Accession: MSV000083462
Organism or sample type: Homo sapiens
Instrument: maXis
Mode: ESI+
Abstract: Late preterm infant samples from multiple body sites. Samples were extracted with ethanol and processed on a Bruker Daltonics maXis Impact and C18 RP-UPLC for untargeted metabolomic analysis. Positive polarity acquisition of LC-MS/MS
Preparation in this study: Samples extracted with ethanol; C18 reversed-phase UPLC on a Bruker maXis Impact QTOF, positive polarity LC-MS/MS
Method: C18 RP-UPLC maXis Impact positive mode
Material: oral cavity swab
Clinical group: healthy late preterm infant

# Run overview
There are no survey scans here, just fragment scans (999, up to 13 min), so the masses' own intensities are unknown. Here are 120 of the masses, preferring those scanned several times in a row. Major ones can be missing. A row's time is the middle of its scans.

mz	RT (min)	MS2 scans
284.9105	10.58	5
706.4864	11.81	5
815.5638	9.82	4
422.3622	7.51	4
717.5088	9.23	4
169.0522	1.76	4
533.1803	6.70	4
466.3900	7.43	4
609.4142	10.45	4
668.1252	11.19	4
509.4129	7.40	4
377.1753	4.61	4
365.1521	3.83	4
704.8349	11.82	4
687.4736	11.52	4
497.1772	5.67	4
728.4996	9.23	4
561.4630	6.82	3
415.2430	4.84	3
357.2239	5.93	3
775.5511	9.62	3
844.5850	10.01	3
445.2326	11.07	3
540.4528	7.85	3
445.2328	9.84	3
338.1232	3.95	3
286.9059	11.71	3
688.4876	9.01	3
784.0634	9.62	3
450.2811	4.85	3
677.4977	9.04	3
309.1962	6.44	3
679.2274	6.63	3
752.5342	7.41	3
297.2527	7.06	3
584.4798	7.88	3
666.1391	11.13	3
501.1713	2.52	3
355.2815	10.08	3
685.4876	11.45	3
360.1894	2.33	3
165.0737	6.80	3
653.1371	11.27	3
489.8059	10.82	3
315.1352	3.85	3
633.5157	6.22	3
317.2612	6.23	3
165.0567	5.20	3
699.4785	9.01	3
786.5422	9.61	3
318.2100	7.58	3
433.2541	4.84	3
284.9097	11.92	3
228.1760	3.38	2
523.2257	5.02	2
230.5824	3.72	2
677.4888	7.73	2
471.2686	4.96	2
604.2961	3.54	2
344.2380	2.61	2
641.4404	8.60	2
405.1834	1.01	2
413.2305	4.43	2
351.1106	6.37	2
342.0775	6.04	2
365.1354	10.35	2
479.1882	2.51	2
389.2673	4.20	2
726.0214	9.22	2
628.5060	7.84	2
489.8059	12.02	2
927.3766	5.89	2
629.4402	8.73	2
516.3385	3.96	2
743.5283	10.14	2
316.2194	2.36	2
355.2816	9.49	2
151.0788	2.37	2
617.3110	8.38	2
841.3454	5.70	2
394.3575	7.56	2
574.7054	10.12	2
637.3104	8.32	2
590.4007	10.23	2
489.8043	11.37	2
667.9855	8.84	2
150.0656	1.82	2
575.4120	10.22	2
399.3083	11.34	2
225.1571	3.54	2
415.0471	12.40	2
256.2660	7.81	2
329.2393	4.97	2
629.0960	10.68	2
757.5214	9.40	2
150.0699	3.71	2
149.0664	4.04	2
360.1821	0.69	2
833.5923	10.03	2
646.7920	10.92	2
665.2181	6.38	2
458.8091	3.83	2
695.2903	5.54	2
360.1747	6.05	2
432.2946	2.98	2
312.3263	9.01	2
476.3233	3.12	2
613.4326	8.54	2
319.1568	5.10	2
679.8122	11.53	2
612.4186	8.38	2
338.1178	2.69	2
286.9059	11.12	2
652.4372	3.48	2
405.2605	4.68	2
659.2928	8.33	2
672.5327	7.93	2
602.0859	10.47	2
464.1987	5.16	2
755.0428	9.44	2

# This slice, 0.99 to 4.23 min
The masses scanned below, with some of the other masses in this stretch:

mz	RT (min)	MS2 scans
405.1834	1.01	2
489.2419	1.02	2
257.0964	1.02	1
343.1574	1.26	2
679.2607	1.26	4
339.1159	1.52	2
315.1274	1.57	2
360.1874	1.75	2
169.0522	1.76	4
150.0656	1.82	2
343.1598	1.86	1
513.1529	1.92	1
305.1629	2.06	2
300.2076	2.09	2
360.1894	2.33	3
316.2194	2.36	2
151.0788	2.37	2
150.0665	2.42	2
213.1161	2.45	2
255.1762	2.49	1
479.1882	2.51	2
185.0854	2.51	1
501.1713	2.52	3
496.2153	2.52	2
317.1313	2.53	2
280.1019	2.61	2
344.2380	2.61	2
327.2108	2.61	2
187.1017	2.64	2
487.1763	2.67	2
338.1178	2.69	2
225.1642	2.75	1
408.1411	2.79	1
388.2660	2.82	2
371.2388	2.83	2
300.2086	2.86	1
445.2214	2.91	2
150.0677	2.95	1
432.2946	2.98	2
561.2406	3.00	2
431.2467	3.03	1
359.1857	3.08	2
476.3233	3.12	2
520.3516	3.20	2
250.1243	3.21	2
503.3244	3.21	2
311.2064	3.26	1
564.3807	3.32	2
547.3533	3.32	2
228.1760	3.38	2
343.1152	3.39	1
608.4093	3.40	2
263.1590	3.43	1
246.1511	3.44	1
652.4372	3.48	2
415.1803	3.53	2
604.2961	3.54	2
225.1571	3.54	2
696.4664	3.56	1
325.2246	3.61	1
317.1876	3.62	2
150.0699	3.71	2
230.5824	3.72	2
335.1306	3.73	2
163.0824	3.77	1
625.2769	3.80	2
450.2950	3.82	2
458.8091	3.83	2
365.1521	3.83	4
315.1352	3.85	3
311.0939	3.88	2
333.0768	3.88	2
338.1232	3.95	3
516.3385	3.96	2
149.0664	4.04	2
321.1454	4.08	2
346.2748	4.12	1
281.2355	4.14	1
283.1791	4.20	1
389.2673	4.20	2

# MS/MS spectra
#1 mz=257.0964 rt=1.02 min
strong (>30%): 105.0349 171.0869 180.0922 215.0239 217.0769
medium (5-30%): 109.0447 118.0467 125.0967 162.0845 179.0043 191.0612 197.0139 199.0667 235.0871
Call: Likely metal adduct ion.

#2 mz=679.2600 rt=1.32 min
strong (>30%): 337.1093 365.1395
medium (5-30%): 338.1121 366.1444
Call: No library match. Candidate ion formulas, none certain: C33H43O15+, score 0.51. If right, neutral C33H42O15, [M+H]+. Under C33H43O15+: fragments: 365.1395 C22H21O5+, 337.1093 C20H17O5+.

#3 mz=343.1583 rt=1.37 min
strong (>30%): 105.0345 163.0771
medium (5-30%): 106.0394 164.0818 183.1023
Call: Tentatively Di(propylene glycol) dibenzoate, CC(COCC(C)OC(=O)c1ccccc1)OC(=O)c1ccccc1 (C20H22O5, [M+H]+).
Assigned peaks:
105.0345 C7H5O+
163.0771 C10H11O2+
183.1023 C10H15O3+
Structure candidates for C20H22O5 [M+H]+, most likely first:
60% Di(propylene glycol) dibenzoate, CC(COCC(C)OC(=O)c1ccccc1)OC(=O)c1ccccc1
11% 2-(2-benzoyloxypropoxy)propyl benzoate, CC(COC(=O)c1ccccc1)OCC(C)OC(=O)c1ccccc1
10% 3-(3-benzoyloxypropoxy)propyl benzoate, O=C(OCCCOCCCOC(=O)c1ccccc1)c1ccccc1
9% 2-(1-benzoyloxypropan-2-yloxy)propyl benzoate, CC(COC(=O)c1ccccc1)OC(C)COC(=O)c1ccccc1
10% something else

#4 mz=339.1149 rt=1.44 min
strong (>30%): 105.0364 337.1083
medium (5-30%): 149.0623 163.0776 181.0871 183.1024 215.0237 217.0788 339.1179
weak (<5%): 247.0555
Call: Tentatively Diethylene glycol dibenzoate, O=C(OCCOCCOC(=O)c1ccccc1)c1ccccc1 (C18H18O5, [M+Na]+). The selected precursor is its M+2 isotope peak.

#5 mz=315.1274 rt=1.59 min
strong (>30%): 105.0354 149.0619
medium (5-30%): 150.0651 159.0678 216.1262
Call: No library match. Candidate ion formulas, none certain: C16H19N4OS+, score 0.34.

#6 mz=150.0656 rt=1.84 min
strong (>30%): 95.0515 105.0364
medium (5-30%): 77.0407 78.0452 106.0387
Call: Ion C7H8N3O+, likely [M+H]+ of C7H7N3O; structure open. Much of the strong signal is not assigned to this ion.

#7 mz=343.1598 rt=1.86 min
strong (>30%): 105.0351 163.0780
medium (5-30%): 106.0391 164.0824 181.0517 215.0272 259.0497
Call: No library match. Candidate ion formulas, none certain: C18H23N4OS+, score 0.30.

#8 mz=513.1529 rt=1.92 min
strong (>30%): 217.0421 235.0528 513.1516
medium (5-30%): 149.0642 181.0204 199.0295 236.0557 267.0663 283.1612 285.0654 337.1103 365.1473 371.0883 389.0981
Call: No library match. Candidate ion formulas, none certain: C22H29N2O10S+, score 0.09.

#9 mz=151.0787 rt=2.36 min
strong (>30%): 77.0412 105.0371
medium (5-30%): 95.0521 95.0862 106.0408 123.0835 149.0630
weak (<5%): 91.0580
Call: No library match. Candidate ion formulas, none certain: C6H15O2S+, score 0.36. Mass differences fit C2H6O to 105.0371.

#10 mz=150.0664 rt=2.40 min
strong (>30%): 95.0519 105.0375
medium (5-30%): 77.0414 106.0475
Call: Ion C7H8N3O+, likely [M+H]+ of C7H7N3O; structure open. Much of the strong signal is not assigned to this ion.

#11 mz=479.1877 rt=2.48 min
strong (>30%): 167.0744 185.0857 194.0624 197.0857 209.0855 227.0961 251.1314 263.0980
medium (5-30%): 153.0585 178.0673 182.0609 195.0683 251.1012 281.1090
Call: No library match. Candidate ion formulas, none certain: C19H31N2O12+, score 0.11.

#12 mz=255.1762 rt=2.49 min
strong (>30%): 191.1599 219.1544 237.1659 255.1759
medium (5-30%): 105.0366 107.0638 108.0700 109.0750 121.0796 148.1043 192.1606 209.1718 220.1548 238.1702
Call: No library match. No formula scored well. Mass differences fit H2O to 237.1659, 2 H2O to 219.1544, CH2O2 + H2O to 191.1599.

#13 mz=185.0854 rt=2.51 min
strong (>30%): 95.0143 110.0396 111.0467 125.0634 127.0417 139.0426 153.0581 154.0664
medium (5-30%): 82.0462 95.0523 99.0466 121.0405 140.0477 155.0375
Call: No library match. No formula scored well. Mass differences fit CH4O to 153.0581, C2H6O to 139.0426, C2H4O2 to 125.0634.

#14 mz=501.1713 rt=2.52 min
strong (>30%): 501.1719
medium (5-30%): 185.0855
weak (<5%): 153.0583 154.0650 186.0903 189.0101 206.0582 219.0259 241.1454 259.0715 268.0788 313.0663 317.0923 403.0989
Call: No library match. Candidate ion formulas, none certain: C21H29N2O12+, score 0.08.

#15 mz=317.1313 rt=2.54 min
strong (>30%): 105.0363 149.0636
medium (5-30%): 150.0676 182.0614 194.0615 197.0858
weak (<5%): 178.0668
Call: Tentative composition C18H19O5+. The selected precursor is its M+2 isotope peak.

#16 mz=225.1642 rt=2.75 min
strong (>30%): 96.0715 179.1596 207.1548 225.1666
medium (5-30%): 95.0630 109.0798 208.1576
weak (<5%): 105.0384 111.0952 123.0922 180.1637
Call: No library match. No formula scored well. Mass differences fit H2O to 207.1548, CH2O2 to 179.1596.

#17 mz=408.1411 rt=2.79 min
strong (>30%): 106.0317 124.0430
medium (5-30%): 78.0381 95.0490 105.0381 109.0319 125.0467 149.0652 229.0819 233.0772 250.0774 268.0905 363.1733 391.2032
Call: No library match. Candidate ion formulas, none certain: C19H26N3O3S2+, score 0.20.

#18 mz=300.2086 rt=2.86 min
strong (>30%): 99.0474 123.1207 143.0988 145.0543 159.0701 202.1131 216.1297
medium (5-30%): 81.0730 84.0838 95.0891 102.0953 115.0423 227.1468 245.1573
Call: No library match. Candidate ion formulas, none certain: C16H31NO2P+, score 0.30.

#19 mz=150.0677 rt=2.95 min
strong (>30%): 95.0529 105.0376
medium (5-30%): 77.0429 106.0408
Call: Ion C7H8N3O+, likely [M+H]+ of C7H7N3O; structure open. Much of the strong signal is not assigned to this ion.

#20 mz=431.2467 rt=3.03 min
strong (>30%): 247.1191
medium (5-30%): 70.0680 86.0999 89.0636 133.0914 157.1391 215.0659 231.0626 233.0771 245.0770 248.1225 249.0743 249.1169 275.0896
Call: Ion C19H35N4O7+, likely [M+H]+ of C19H34N4O7; structure open. This scan alone may not settle the call.
Assigned peaks:
215.0659 C8H11N2O5+
231.0626 C8H11N2O6+
233.0771 C8H13N2O6+
245.0770 C9H13N2O6+
247.1191 C11H19O6+
249.0743 C8H13N2O7+
249.1169 C8H17N4O5+
275.0896 C10H15N2O7+

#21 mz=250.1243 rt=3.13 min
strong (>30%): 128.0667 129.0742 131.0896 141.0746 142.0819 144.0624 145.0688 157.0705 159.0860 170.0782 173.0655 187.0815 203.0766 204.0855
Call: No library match. Candidate ion formulas, none certain: C14H20NOS+, score 0.35.

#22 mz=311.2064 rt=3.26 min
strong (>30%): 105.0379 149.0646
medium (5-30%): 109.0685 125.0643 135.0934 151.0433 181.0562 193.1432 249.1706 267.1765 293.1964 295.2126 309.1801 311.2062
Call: Tentative composition C15H27N4O3+. Another ion of the same compound would help confirm this. Much of the strong signal is not assigned to this ion.

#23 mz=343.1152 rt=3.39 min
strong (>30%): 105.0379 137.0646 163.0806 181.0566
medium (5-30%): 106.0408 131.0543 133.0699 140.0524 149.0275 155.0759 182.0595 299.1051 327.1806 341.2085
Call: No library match. Candidate ion formulas, none certain: C15H23N2O3S2+, score 0.13.

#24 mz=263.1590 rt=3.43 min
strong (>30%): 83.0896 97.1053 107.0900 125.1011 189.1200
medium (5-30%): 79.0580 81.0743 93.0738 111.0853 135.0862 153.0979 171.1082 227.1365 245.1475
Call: Tentative composition C14H24NaO3+. The call may need more than this one scan. Much of the strong signal is not assigned to this ion.

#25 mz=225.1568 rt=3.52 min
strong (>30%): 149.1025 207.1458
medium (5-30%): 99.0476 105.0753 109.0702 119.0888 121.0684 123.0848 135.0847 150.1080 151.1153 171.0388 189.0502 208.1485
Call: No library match. No formula scored well. Mass differences fit H2O to 207.1458.

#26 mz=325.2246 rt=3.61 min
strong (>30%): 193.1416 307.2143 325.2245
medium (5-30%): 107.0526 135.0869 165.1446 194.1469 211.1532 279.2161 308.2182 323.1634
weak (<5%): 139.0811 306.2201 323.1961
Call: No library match. Candidate ion formulas, none certain: C16H29N4O3+, score 0.58; C15H33O7+, score 0.37. If right, neutral C16H28N4O3, [M+H]+. Under C16H29N4O3+: assigned product ions: 307.2143 C16H27N4O2+, 279.2161 C15H27N4O+, 211.1532 C10H19N4O+. Mass differences fit H2O to 307.2143.

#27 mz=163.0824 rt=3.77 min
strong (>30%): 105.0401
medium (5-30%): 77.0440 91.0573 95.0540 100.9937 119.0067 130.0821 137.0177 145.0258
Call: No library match. Candidate ion formulas, none certain: C4H11N4O3+, score 0.09.

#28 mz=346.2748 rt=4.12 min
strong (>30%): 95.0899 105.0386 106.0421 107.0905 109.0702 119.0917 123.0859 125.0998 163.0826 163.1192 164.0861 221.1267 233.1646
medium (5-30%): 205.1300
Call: Tentative composition C22H36NO2+. Much of the strong signal is not assigned to this ion.

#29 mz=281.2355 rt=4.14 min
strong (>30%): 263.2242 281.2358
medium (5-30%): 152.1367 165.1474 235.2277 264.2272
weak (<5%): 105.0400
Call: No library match. Candidate ion formulas, none certain: C15H29N4O+, score 0.08. Mass differences fit H2O to 263.2242.

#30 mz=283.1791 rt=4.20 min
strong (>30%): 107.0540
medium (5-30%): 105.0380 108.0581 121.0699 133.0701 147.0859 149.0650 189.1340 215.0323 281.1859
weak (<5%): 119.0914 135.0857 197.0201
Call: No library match. Candidate ion formulas, none certain: C10H27N4O3S+, score 0.09.

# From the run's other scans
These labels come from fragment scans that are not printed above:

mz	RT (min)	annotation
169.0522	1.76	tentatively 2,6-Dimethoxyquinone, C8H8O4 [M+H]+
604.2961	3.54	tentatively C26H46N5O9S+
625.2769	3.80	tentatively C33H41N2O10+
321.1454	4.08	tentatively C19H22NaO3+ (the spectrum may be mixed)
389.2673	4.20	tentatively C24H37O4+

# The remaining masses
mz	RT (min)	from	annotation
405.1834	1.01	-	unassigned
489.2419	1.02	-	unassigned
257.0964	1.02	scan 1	probably a metal adduct ion
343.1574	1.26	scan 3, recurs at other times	tentatively Di(propylene glycol) dibenzoate, C20H22O5 [M+H]+, usually a lab contaminant (perhaps background, or a peak's tail)
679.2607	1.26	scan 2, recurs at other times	unassigned (perhaps background, or a peak's tail)
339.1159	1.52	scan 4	perhaps an isotope peak of C18H18NaO5+
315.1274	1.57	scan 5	unassigned
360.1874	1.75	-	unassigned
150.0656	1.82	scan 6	probably C7H7N3O [M+H]+ (the spectrum may be mixed)
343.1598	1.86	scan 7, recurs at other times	unassigned (perhaps background, or a peak's tail)
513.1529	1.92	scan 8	unassigned
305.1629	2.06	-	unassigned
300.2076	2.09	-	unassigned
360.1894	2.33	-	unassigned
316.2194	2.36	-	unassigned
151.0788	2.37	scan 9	unassigned
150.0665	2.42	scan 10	probably C7H7N3O [M+H]+ (the spectrum may be mixed)
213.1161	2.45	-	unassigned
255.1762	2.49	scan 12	unassigned
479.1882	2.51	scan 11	unassigned
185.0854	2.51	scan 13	unassigned
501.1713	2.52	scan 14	unassigned
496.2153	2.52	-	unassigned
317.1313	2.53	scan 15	perhaps an isotope peak of C18H19O5+
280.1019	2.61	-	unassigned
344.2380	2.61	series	likely an ethoxylated polymer, one of a series with steps of C2H4O
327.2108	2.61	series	likely an ethoxylated polymer, one of a series with steps of C2H4O
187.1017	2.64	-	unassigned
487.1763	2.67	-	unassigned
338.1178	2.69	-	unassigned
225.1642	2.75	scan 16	unassigned
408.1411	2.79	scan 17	unassigned
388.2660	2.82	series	likely an ethoxylated polymer, one of a series with steps of C2H4O
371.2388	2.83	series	likely an ethoxylated polymer, one of a series with steps of C2H4O
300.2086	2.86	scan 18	unassigned
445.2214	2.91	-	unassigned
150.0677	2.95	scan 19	probably C7H7N3O [M+H]+ (the spectrum may be mixed)
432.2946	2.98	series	likely an ethoxylated polymer, one of a series with steps of C2H4O
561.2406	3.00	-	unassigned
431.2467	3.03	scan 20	probably C19H34N4O7 [M+H]+
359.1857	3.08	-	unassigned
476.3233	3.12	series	likely an ethoxylated polymer, one of a series with steps of C2H4O
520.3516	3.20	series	likely an ethoxylated polymer, one of a series with steps of C2H4O
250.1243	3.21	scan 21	unassigned
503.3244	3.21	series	likely an ethoxylated polymer, one of a series with steps of C2H4O
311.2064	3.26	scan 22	tentatively C15H27N4O3+ (the spectrum may be mixed)
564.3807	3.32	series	likely an ethoxylated polymer, one of a series with steps of C2H4O
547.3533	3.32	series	likely an ethoxylated polymer, one of a series with steps of C2H4O
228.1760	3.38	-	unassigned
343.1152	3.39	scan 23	unassigned
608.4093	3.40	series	likely an ethoxylated polymer, one of a series with steps of C2H4O
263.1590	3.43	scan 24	tentatively C14H24NaO3+ (the spectrum may be mixed)
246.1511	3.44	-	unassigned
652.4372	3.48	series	likely an ethoxylated polymer, one of a series with steps of C2H4O
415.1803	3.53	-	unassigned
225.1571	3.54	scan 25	unassigned
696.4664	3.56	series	likely an ethoxylated polymer, one of a series with steps of C2H4O
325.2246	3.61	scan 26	unassigned
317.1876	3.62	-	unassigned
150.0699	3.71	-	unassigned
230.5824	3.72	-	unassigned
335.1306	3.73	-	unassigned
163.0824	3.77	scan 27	unassigned
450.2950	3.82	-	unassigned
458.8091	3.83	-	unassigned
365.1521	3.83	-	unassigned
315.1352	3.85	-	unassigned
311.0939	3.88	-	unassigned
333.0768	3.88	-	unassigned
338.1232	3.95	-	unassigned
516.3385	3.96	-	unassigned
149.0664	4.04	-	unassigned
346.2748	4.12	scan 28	tentatively C22H36NO2+ (the spectrum may be mixed)
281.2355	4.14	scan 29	unassigned
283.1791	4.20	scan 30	unassigned